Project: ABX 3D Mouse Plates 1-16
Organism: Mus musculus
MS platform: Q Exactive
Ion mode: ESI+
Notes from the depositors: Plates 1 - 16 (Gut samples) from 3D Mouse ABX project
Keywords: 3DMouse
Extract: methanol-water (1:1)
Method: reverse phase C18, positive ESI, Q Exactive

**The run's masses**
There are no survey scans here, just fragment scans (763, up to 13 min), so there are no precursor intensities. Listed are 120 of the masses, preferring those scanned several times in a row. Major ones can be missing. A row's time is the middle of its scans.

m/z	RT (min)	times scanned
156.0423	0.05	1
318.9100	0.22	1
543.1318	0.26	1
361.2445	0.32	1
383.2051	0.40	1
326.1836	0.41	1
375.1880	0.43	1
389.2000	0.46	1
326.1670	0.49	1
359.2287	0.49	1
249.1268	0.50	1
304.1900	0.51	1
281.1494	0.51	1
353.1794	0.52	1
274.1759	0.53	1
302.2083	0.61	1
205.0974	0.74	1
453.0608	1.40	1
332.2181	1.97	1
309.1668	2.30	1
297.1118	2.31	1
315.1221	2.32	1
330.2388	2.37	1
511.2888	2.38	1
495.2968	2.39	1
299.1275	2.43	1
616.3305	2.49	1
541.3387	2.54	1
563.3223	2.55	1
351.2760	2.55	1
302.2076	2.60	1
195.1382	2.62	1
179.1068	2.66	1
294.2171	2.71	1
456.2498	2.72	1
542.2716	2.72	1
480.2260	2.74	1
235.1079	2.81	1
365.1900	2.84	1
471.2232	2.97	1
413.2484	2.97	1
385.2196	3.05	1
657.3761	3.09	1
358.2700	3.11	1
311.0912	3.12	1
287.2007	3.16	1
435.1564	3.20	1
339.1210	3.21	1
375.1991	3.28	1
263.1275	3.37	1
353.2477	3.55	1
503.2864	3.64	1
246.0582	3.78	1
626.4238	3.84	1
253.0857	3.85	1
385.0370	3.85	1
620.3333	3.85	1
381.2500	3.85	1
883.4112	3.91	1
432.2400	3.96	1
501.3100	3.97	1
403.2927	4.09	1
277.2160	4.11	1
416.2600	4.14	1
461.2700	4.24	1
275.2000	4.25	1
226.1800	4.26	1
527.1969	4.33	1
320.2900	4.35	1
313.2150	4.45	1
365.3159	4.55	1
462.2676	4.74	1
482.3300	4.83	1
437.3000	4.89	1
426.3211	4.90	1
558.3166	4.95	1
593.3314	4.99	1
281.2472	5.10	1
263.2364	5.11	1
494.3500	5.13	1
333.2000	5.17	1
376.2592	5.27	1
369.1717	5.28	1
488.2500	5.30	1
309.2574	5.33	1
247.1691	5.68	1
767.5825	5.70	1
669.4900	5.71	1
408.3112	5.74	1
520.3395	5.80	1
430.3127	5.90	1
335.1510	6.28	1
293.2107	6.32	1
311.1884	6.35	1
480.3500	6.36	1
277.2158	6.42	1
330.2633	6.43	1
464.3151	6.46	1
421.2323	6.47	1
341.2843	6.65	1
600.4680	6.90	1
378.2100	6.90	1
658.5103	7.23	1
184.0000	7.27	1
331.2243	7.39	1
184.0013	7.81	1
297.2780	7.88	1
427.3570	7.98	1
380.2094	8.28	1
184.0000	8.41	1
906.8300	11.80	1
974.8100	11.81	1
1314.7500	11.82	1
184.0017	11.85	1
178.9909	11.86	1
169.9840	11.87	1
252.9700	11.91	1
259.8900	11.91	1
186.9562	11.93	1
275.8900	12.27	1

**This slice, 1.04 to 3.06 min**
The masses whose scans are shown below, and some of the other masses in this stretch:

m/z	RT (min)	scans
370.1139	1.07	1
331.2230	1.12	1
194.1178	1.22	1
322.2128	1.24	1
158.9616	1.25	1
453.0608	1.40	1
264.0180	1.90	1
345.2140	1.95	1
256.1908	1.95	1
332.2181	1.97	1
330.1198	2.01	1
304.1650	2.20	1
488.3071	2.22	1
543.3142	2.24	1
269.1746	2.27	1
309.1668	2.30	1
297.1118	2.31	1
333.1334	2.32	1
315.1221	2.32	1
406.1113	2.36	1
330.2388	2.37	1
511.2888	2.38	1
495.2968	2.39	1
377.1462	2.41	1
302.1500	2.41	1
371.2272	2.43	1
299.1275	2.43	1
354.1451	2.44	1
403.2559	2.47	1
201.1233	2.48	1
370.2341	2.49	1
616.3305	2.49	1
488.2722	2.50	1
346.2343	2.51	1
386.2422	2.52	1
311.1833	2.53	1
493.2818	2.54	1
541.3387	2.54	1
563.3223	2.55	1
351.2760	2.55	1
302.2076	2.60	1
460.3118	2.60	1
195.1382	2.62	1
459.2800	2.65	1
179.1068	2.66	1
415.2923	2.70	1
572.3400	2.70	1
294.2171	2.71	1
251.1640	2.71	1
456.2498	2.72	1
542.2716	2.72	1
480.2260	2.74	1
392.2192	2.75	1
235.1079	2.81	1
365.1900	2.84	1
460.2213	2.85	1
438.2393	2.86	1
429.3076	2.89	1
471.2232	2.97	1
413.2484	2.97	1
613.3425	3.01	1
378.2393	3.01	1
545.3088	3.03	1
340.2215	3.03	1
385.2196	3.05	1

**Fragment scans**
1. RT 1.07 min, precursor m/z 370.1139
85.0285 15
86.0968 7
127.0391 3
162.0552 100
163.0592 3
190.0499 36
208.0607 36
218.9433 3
Ion C16H20NO9+, likely [M+H]+ of C16H19NO9; structure open. Estimated probability 0.99.
Possible structures for C16H19NO9 [M+H]+ (probability): 7-hydroxy-2-oxindole-3-acetic acid beta-glucoside, O=C(O)CC1C(=O)Nc2c(OC3OC(CO)C(O)C(O)C3O)cccc21 0.15 | not listed 0.85
Assigned peaks: m/z 208.0607 C10H10NO4+ | m/z 190.0499 C10H8NO3+ | m/z 162.0552 C9H8NO2+ | m/z 86.0968 C5H12N+ | m/z 85.0285 C4H5O2+

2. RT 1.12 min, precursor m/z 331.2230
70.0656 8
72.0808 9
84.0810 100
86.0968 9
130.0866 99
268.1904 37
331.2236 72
Ion C16H31N2O5+, likely [M+H]+ of C16H30N2O5; structure open. Estimated probability 0.98. Likely class: Carboxylic acids and derivatives.
Possible structures for C16H30N2O5 [M+H]+ (probability): NC(CCCCNC(=O)CCCCCCCCC(=O)O)C(=O)O (in silico) 0.12 | NCCCCC(NC(=O)CCCCCCCCC(=O)O)C(=O)O (in silico) 0.07 | not listed 0.81
Assigned peaks: m/z 331.2236 precursor | m/z 268.1904 C15H26NO3+ | m/z 130.0866 C6H12NO2+ | m/z 86.0968 C5H12N+ | m/z 84.0810 C5H10N+ | m/z 72.0808 C4H10N+ | m/z 70.0656 C4H8N+

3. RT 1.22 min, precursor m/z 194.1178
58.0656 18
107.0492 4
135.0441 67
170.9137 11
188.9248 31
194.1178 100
Tentatively (4-carboxyphenyl)methyl-trimethylazanium, C[N+](C)(C)Cc1ccc(C(=O)O)cc1 or a related isomer (C11H16NO2, [M]+). Estimated probability 0.52. Likely class: Benzene and substituted derivatives.
Possible structures for C11H16NO2 [M]+ (probability): (4-carboxyphenyl)methyl-trimethylazanium, C[N+](C)(C)Cc1ccc(C(=O)O)cc1 0.43 | (3-carboxyphenyl)methyl-trimethylazanium, C[N+](C)(C)Cc1cccc(C(=O)O)c1 0.03 | not listed 0.54
Assigned peaks: m/z 194.1178 precursor | m/z 135.0441 C8H7O2+ | m/z 107.0492 C7H7O+ | m/z 58.0656 C3H8N+

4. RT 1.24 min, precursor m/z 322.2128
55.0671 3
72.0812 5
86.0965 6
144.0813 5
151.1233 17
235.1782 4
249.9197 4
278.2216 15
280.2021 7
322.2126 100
The ion is C17H28N3O3+. This scan alone may not settle the call. Estimated probability 0.94.
Assigned peaks: m/z 322.2126 precursor | m/z 280.2021 C15H26N3O2+ | m/z 151.1233 C9H15N2+ | m/z 144.0813 C10H10N+ | m/z 86.0965 C5H12N+ | m/z 72.0812 C4H10N+

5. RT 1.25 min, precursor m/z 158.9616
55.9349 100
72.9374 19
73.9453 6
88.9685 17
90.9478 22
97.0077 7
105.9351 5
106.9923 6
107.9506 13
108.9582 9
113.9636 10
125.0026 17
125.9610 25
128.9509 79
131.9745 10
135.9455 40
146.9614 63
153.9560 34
Likely salt cluster ion. Estimated probability 0.80.

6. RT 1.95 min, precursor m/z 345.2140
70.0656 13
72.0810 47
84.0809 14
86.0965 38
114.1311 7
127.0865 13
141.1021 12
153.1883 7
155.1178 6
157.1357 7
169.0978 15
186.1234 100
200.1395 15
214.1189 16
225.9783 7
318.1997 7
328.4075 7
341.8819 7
Ion C15H29N4O5+, likely [M+H]+ of C15H28N4O5; structure open. Estimated probability 0.95.
Possible structures for C15H28N4O5 [M+H]+ (probability): Asn-Val-Ile, CCC(C)C(NC(=O)C(NC(=O)C(N)CC(N)=O)C(C)C)C(=O)O 0.11 | Asn-Val-Leu, CC(C)CC(NC(=O)C(NC(=O)C(N)CC(N)=O)C(C)C)C(=O)O 0.05 | not listed 0.84
Assigned peaks: m/z 214.1189 C9H16N3O3+ | m/z 200.1395 C9H18N3O2+ | m/z 186.1234 C8H16N3O2+ | m/z 169.0978 C8H13N2O2+ | m/z 155.1178 C8H15N2O+ | m/z 141.1021 C7H13N2O+ | m/z 127.0865 C6H11N2O+ | m/z 86.0965 C5H12N+ | m/z 84.0809 C5H10N+ | m/z 72.0810 C4H10N+ | m/z 70.0656 C4H8N+

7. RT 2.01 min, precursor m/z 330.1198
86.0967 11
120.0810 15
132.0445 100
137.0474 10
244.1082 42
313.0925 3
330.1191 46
C15H16N5O4+ fits the precursor's mass; [M+H]+ of C15H15N5O4. Structure not assigned.
Assigned peaks: m/z 330.1191 precursor | m/z 244.1082 C13H14N3O2+ | m/z 132.0445 C8H6NO+ | m/z 120.0810 C8H10N+

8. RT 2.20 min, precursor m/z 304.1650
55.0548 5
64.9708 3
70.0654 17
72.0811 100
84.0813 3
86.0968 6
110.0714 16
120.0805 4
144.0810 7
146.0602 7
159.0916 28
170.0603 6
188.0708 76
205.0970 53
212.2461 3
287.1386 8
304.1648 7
Val-trp, C16H21N3O3, [M+H]+, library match (level 2). SMILES N(C(=O)C(N)C(C)C)C(Cc1c[nH]c2ccccc12)C(=O)O. Compound class: Organic acids and derivatives / Carboxylic acids and derivatives.
Assigned peaks: m/z 304.1648 precursor | m/z 287.1386 C16H19N2O3+ | m/z 205.0970 C11H13N2O2+ (*NC(Cc1c[nH]c2ccccc12)C(=O)O) | m/z 188.0708 C11H10NO2+ (*C(Cc1c[nH]c2ccccc12)C(=O)O) | m/z 170.0603 C11H8NO+ | m/z 159.0916 C10H11N2+ tryptophan immonium | m/z 146.0602 C9H8NO+ | m/z 144.0810 C10H10N+ | m/z 120.0805 C8H10N+ | m/z 110.0714 C5H8N3+ | m/z 86.0968 C5H12N+ | m/z 84.0813 C5H10N+ | m/z 72.0811 C4H10N+ valine immonium | m/z 70.0654 C4H8N+ | m/z 55.0548 C4H7+

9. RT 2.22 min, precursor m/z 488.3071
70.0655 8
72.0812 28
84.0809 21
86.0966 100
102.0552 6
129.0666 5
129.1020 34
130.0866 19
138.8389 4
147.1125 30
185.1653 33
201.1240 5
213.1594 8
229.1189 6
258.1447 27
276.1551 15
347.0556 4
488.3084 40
Ion C22H42N5O7+, likely [M+H]+ of C22H41N5O7; structure open. Estimated probability 1.00. Likely class: Polypeptides.
Possible structures for C22H41N5O7 [M+H]+ (probability): CC(C)CC(N)C(=O)NC(C(=O)NC(CCC(=O)O)C(=O)NC(CCCCN)C(=O)O)C(C)C (in silico) 0.08 | CCC(C)C(N)C(=O)NC(C(=O)NC(CCC(=O)O)C(=O)NC(CCCCN)C(=O)O)C(C)C (in silico) 0.04 | not listed 0.88
Assigned peaks: m/z 488.3084 precursor | m/z 276.1551 C11H22N3O5+ | m/z 258.1447 C11H20N3O4+ | m/z 229.1189 C10H17N2O4+ | m/z 213.1594 C11H21N2O2+ | m/z 201.1240 C9H17N2O3+ | m/z 185.1653 C10H21N2O+ | m/z 147.1125 C6H15N2O2+ | m/z 130.0866 C6H12NO2+ | m/z 129.1020 C6H13N2O+ | m/z 129.0666 C5H9N2O2+ | m/z 102.0552 C4H8NO2+ | m/z 86.0966 C5H12N+ | m/z 84.0809 C5H10N+ | m/z 72.0812 C4H10N+ | m/z 70.0655 C4H8N+

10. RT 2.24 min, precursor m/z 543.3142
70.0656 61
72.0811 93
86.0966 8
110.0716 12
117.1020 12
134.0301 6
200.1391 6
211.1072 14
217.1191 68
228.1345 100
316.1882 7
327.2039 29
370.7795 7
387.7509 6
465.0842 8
Ion C24H43N6O8+, likely [M+H]+ of C24H42N6O8; structure open. Estimated probability 0.98. Likely class: Carboxylic acids and derivatives.
Possible structures for C24H42N6O8 [M+H]+ (probability): CC(C)C(N)C(=O)NC(CCC(N)=O)C(=O)NC(C(=O)N1CCCC1C(=O)NC(C(=O)O)C(C)O)C(C)C (in silico) 0.10 | not listed 0.90
Assigned peaks: m/z 327.2039 C15H27N4O4+ | m/z 228.1345 C10H18N3O3+ | m/z 211.1072 C10H15N2O3+ | m/z 200.1391 C9H18N3O2+ | m/z 117.1020 C5H13N2O+ | m/z 110.0716 C5H8N3+ | m/z 86.0966 C5H12N+ | m/z 72.0811 C4H10N+ | m/z 70.0656 C4H8N+

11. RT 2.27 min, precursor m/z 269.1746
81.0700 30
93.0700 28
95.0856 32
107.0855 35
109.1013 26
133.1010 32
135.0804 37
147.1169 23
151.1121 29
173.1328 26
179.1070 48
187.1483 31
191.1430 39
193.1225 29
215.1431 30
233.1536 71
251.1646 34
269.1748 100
Ion C15H25O4+, likely [M+H]+ of C15H24O4; structure open. Estimated probability 0.89.
Possible structures for C15H24O4 [M+H]+ (probability): Deoxydihydro-artemisinin, CC1CCC2C(C)C(O)OC3OC4(C)CCC1C32O4 0.10 | CC1CCC2C(C)COC3OC4(C)CCC1C32OO4 0.03 | not listed 0.87
Assigned peaks: m/z 269.1748 precursor | m/z 251.1646 C15H23O3+ | m/z 233.1536 C15H21O2+ | m/z 215.1431 C15H19O+ | m/z 193.1225 C12H17O2+ | m/z 191.1430 C13H19O+ | m/z 187.1483 C14H19+ | m/z 179.1070 C11H15O2+ | m/z 173.1328 C13H17+ | m/z 151.1121 C10H15O+ | m/z 147.1169 C11H15+ | m/z 135.0804 C9H11O+ | m/z 133.1010 C10H13+ | m/z 109.1013 C8H13+ | m/z 107.0855 C8H11+ | m/z 95.0856 C7H11+ | m/z 93.0700 C7H9+ | m/z 81.0700 C6H9+

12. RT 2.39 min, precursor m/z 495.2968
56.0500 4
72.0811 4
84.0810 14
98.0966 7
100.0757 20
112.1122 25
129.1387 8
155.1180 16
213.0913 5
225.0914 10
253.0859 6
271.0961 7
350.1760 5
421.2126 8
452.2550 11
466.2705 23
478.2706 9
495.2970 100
Ion C28H39N4O4+, likely [M+H]+ of C28H38N4O4; structure open. Estimated probability 0.99. Likely class: Macrolactams.
Possible structures for C28H38N4O4 [M+H]+ (probability): O=C1CC2NCCCNCCCCN(CCCN1)C(=O)CCc1ccc(O)c(c1)Oc1ccc2cc1 (in silico) 0.18 | not listed 0.82
Assigned peaks: m/z 495.2970 precursor | m/z 478.2706 C28H36N3O4+ | m/z 466.2705 C27H36N3O4+ | m/z 452.2550 C26H34N3O4+ | m/z 421.2126 C25H29N2O4+ | m/z 350.1760 C22H24NO3+ | m/z 271.0961 C16H15O4+ | m/z 253.0859 C16H13O3+ | m/z 225.0914 C15H13O2+ | m/z 213.0913 C14H13O2+ | m/z 155.1180 C8H15N2O+ | m/z 129.1387 C7H17N2+ | m/z 112.1122 C7H14N+ | m/z 100.0757 C5H10NO+ | m/z 98.0966 C6H12N+ | m/z 84.0810 C5H10N+ | m/z 72.0811 C4H10N+ | m/z 56.0500 C3H6N+

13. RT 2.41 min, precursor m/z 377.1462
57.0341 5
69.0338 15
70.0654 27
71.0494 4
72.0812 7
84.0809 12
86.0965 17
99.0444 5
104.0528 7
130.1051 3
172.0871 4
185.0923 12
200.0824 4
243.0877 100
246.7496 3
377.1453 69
Tentative: Riboflavin (C17H20N4O6, [M+H]+), Cc1cc2nc3c(O)nc(=O)nc-3n(CC(O)C(O)C(O)CO)c2cc1C, or a close isomer. (Pteridines and derivatives).
Assigned peaks: m/z 377.1453 precursor | m/z 243.0877 C12H11N4O2+ | m/z 200.0824 C11H10N3O+ | m/z 172.0871 C10H10N3+ | m/z 99.0444 C5H7O2+ | m/z 71.0494 C4H7O+ | m/z 69.0338 C4H5O+ | m/z 57.0341 C3H5O+

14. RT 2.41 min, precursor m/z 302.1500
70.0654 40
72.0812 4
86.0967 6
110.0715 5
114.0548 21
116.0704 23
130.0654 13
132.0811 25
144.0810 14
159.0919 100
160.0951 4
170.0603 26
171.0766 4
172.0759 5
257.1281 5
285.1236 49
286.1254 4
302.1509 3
Tentative: trp-pro (C16H19N3O3, [M+H]+), c12ccccc1[nH]cc2CC(N)C(=O)N1CCCC1C(=O)O, or a close isomer. Compound class: Organic acids and derivatives / Carboxylic acids and derivatives.
Assigned peaks: m/z 302.1509 precursor | m/z 285.1236 C16H17N2O3+ | m/z 257.1281 C15H17N2O2+ | m/z 170.0603 C11H8NO+ | m/z 159.0919 C10H11N2+ | m/z 144.0810 C10H10N+ | m/z 132.0811 C9H10N+

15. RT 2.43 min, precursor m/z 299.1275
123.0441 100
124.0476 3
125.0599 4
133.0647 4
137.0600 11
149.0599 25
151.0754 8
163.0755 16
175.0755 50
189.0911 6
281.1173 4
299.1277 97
The ion is C18H19O4+. Estimated probability 1.00.
Assigned peaks: m/z 299.1277 precursor | m/z 189.0911 C12H13O2+ | m/z 175.0755 C11H11O2+ | m/z 163.0755 C10H11O2+ | m/z 151.0754 C9H11O2+ | m/z 149.0599 C9H9O2+ | m/z 137.0600 C8H9O2+ | m/z 133.0647 C9H9O+ | m/z 123.0441 C7H7O2+

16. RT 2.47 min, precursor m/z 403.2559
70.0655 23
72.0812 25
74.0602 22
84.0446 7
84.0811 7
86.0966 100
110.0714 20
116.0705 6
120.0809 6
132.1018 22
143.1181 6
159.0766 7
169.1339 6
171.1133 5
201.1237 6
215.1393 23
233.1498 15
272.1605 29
Ion C18H35N4O6+, likely [M+H]+ of C18H34N4O6; structure open. Estimated probability 0.96. Likely class: Polypeptides.
Assigned peaks: m/z 272.1605 C12H22N3O4+ | m/z 233.1498 C10H21N2O4+ | m/z 215.1393 C10H19N2O3+ | m/z 201.1237 C9H17N2O3+ | m/z 171.1133 C8H15N2O2+ | m/z 169.1339 C9H17N2O+ | m/z 159.0766 C6H11N2O3+ | m/z 143.1181 C7H15N2O+ | m/z 132.1018 C6H14NO2+ | m/z 120.0809 C8H10N+ | m/z 116.0705 C5H10NO2+ | m/z 110.0714 C5H8N3+ | m/z 86.0966 C5H12N+ | m/z 84.0811 C5H10N+ | m/z 84.0446 C4H6NO+ | m/z 74.0602 C3H8NO+ | m/z 72.0812 C4H10N+ | m/z 70.0655 C4H8N+

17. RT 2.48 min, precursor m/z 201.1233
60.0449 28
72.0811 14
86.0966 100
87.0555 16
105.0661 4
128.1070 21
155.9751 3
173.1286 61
The ion is C9H17N2O3+. Estimated probability 1.00. Likely class: Carboxylic acids and derivatives.
Assigned peaks: m/z 173.1286 C8H17N2O2+ | m/z 128.1070 C7H14NO+ | m/z 105.0661 C3H9N2O2+ | m/z 87.0555 C3H7N2O+ | m/z 86.0966 C5H12N+ | m/z 72.0811 C4H10N+ | m/z 60.0449 C2H6NO+

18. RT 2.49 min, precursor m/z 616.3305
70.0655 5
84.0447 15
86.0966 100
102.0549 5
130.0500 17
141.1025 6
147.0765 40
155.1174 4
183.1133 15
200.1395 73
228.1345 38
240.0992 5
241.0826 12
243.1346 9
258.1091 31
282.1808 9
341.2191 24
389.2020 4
Ion C26H46N7O10+, likely [M+H]+ of C26H45N7O10; structure open. Estimated probability 0.96.
Assigned peaks: m/z 341.2191 C16H29N4O4+ | m/z 282.1808 C14H24N3O3+ | m/z 228.1345 C10H18N3O3+ | m/z 200.1395 C9H18N3O2+ | m/z 183.1133 C9H15N2O2+ | m/z 155.1174 C8H15N2O+ | m/z 147.0765 C5H11N2O3+ | m/z 141.1025 C7H13N2O+ | m/z 130.0500 C5H8NO3+ | m/z 102.0549 C4H8NO2+ | m/z 86.0966 C5H12N+ | m/z 84.0447 C4H6NO+ | m/z 70.0655 C4H8N+

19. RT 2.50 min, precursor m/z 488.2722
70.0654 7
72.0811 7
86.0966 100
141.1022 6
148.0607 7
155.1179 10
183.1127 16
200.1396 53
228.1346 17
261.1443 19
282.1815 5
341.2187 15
Ion C21H38N5O8+, likely [M+H]+ of C21H37N5O8; structure open. Estimated probability 0.99.
Assigned peaks: m/z 282.1815 C14H24N3O3+ | m/z 261.1443 C11H21N2O5+ | m/z 228.1346 C10H18N3O3+ | m/z 200.1396 C9H18N3O2+ | m/z 183.1127 C9H15N2O2+ | m/z 155.1179 C8H15N2O+ | m/z 148.0607 C5H10NO4+ | m/z 141.1022 C7H13N2O+ | m/z 86.0966 C5H12N+ | m/z 72.0811 C4H10N+ | m/z 70.0654 C4H8N+

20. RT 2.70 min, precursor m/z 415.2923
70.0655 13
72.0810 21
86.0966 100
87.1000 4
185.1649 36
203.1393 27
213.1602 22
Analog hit: leucylvalyllysine | CC(C)CC(N)C(=O)NC(C(=O)NC(CCCCN)C(=O)O)C(C)C | [M+H]+ | delta +56.0262 | +C3H4O. 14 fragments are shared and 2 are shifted. That gives C20H38N4O5 ([M+H]+). The formula is firmer than the structure.
Assigned peaks: m/z 213.1602 C11H21N2O2+ | m/z 203.1393 C9H19N2O3+ | m/z 185.1649 C10H21N2O+ | m/z 86.0966 C5H12N+ | m/z 72.0810 C4H10N+ | m/z 70.0655 C4H8N+

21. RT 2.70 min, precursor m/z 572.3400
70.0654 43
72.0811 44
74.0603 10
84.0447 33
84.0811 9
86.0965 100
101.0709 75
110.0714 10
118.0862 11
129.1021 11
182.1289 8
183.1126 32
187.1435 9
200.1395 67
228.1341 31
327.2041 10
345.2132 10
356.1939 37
Ion C25H46N7O8+, likely [M+H]+ of C25H45N7O8; structure open. Estimated probability 0.98.
Assigned peaks: m/z 356.1939 C15H26N5O5+ | m/z 345.2132 C15H29N4O5+ | m/z 327.2041 C15H27N4O4+ | m/z 228.1341 C10H18N3O3+ | m/z 200.1395 C9H18N3O2+ | m/z 187.1435 C9H19N2O2+ | m/z 183.1126 C9H15N2O2+ | m/z 182.1289 C9H16N3O+ | m/z 129.1021 C6H13N2O+ | m/z 118.0862 C5H12NO2+ | m/z 110.0714 C5H8N3+ | m/z 101.0709 C4H9N2O+ | m/z 86.0965 C5H12N+ | m/z 84.0811 C5H10N+ | m/z 84.0447 C4H6NO+ | m/z 74.0603 C3H8NO+ | m/z 72.0811 C4H10N+ | m/z 70.0654 C4H8N+

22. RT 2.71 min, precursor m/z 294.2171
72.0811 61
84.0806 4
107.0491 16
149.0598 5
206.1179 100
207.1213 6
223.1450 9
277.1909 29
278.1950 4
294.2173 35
The ion is C16H28N3O2+. Estimated probability 1.00. Likely class: Phenols.
Assigned peaks: m/z 294.2173 precursor | m/z 277.1909 C16H25N2O2+ | m/z 223.1450 C12H19N2O2+ | m/z 206.1179 C12H16NO2+ | m/z 149.0598 C9H9O2+ | m/z 107.0491 C7H7O+ | m/z 72.0811 C4H10N+

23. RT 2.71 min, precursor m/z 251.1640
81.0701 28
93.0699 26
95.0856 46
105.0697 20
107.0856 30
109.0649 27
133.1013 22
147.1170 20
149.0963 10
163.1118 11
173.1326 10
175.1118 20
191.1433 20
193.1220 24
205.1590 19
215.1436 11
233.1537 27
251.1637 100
The ion is C15H23O3+. Estimated probability 1.00.
Assigned peaks: m/z 251.1637 precursor | m/z 233.1537 C15H21O2+ | m/z 215.1436 C15H19O+ | m/z 205.1590 C14H21O+ | m/z 193.1220 C12H17O2+ | m/z 191.1433 C13H19O+ | m/z 175.1118 C12H15O+ | m/z 173.1326 C13H17+ | m/z 163.1118 C11H15O+ | m/z 149.0963 C10H13O+ | m/z 147.1170 C11H15+ | m/z 133.1013 C10H13+ | m/z 109.0649 C7H9O+ | m/z 107.0856 C8H11+ | m/z 105.0697 C8H9+ | m/z 95.0856 C7H11+ | m/z 93.0699 C7H9+ | m/z 81.0701 C6H9+

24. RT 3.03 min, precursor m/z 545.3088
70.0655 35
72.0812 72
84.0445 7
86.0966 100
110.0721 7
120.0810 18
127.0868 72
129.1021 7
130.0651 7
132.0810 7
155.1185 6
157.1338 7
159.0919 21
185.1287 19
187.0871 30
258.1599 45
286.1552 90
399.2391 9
Ion C27H41N6O6+, likely [M+H]+ of C27H40N6O6; structure open. Estimated probability 0.99. Likely class: Polypeptides.
Assigned peaks: m/z 399.2391 C22H31N4O3+ | m/z 286.1552 C16H20N3O2+ | m/z 258.1599 C15H20N3O+ | m/z 187.0871 C11H11N2O+ | m/z 185.1287 C9H17N2O2+ | m/z 159.0919 C10H11N2+ | m/z 157.1338 C8H17N2O+ | m/z 155.1185 C8H15N2O+ | m/z 132.0810 C9H10N+ | m/z 130.0651 C9H8N+ | m/z 129.1021 C6H13N2O+ | m/z 127.0868 C6H11N2O+ | m/z 120.0810 C8H10N+ | m/z 110.0721 C5H8N3+ | m/z 86.0966 C5H12N+ | m/z 84.0445 C4H6NO+ | m/z 72.0812 C4H10N+ | m/z 70.0655 C4H8N+

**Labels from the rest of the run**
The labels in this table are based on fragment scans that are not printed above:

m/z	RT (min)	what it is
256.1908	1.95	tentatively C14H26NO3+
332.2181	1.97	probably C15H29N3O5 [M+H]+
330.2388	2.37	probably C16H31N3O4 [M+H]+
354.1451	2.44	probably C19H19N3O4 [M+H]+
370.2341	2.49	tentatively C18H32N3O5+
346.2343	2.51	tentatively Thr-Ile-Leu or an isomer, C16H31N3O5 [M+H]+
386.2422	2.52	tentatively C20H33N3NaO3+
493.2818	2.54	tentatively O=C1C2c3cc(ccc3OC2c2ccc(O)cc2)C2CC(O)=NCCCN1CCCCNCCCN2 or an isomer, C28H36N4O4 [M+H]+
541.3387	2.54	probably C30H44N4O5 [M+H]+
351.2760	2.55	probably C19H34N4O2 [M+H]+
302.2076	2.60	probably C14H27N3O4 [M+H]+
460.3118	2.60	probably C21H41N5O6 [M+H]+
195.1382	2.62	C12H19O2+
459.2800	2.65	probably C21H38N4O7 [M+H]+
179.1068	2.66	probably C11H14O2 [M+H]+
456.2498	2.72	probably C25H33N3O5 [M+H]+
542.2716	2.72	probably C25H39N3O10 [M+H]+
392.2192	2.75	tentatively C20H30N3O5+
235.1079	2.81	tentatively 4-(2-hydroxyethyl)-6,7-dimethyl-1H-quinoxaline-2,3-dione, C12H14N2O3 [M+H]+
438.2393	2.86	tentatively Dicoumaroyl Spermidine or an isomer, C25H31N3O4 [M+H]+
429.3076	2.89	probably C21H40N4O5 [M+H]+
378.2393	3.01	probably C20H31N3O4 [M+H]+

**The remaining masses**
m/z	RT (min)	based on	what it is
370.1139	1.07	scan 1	probably C16H19NO9 [M+H]+
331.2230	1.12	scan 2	probably C16H30N2O5 [M+H]+
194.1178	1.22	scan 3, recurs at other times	tentatively (4-carboxyphenyl)methyl-trimethylazanium or an isomer, C11H16NO2 [M]+, usually a lab contaminant (perhaps background, or a peak's tail)
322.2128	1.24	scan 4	probably C17H28N3O3+
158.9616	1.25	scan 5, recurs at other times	probably a salt cluster ion (perhaps background, or a peak's tail)
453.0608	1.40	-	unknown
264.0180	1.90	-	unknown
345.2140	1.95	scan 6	probably C15H28N4O5 [M+H]+
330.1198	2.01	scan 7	probably C15H15N5O4 [M+H]+
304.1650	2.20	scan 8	putatively Val-trp, C16H21N3O3 [M+H]+
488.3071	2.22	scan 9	probably C22H41N5O7 [M+H]+
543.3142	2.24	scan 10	probably C24H42N6O8 [M+H]+
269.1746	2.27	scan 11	probably C15H24O4 [M+H]+
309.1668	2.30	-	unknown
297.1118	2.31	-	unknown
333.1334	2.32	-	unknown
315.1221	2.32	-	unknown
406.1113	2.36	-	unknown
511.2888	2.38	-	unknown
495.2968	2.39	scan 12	probably C28H38N4O4 [M+H]+
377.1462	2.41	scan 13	tentatively Riboflavin or an isomer, C17H20N4O6 [M+H]+
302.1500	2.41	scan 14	tentatively trp-pro or an isomer, C16H19N3O3 [M+H]+
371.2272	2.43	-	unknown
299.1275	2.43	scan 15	C18H19O4+
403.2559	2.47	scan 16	probably C18H34N4O6 [M+H]+
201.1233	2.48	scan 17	C9H17N2O3+
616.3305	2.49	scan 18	probably C26H45N7O10 [M+H]+
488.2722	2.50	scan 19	probably C21H37N5O8 [M+H]+
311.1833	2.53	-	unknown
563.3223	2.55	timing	probably [M+Na]+ of the molecule that gives 541.3387 (C30H44N4O5)
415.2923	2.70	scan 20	probably C20H38N4O5 [M+H]+
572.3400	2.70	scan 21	probably C25H45N7O8 [M+H]+
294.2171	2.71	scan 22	C16H28N3O2+
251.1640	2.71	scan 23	C15H23O3+
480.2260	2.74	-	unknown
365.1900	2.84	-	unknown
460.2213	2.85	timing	probably [M+Na]+ of the molecule that gives 438.2393 (tentatively Dicoumaroyl Spermidine or an isomer)
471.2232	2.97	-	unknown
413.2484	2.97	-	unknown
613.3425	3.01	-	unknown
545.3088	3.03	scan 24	probably C27H40N6O6 [M+H]+
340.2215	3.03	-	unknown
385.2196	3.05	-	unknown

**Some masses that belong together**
- At 2.54 min, 2 masses probably come from one molecule, C30H44N4O5: 541.3387 [M+H]+ and 563.3223 [M+Na]+.
- At 2.86 min, 2 masses probably come from one molecule, tentatively Dicoumaroyl Spermidine or an isomer (C25H31N3O4): 438.2393 [M+H]+ and 460.2213 [M+Na]+.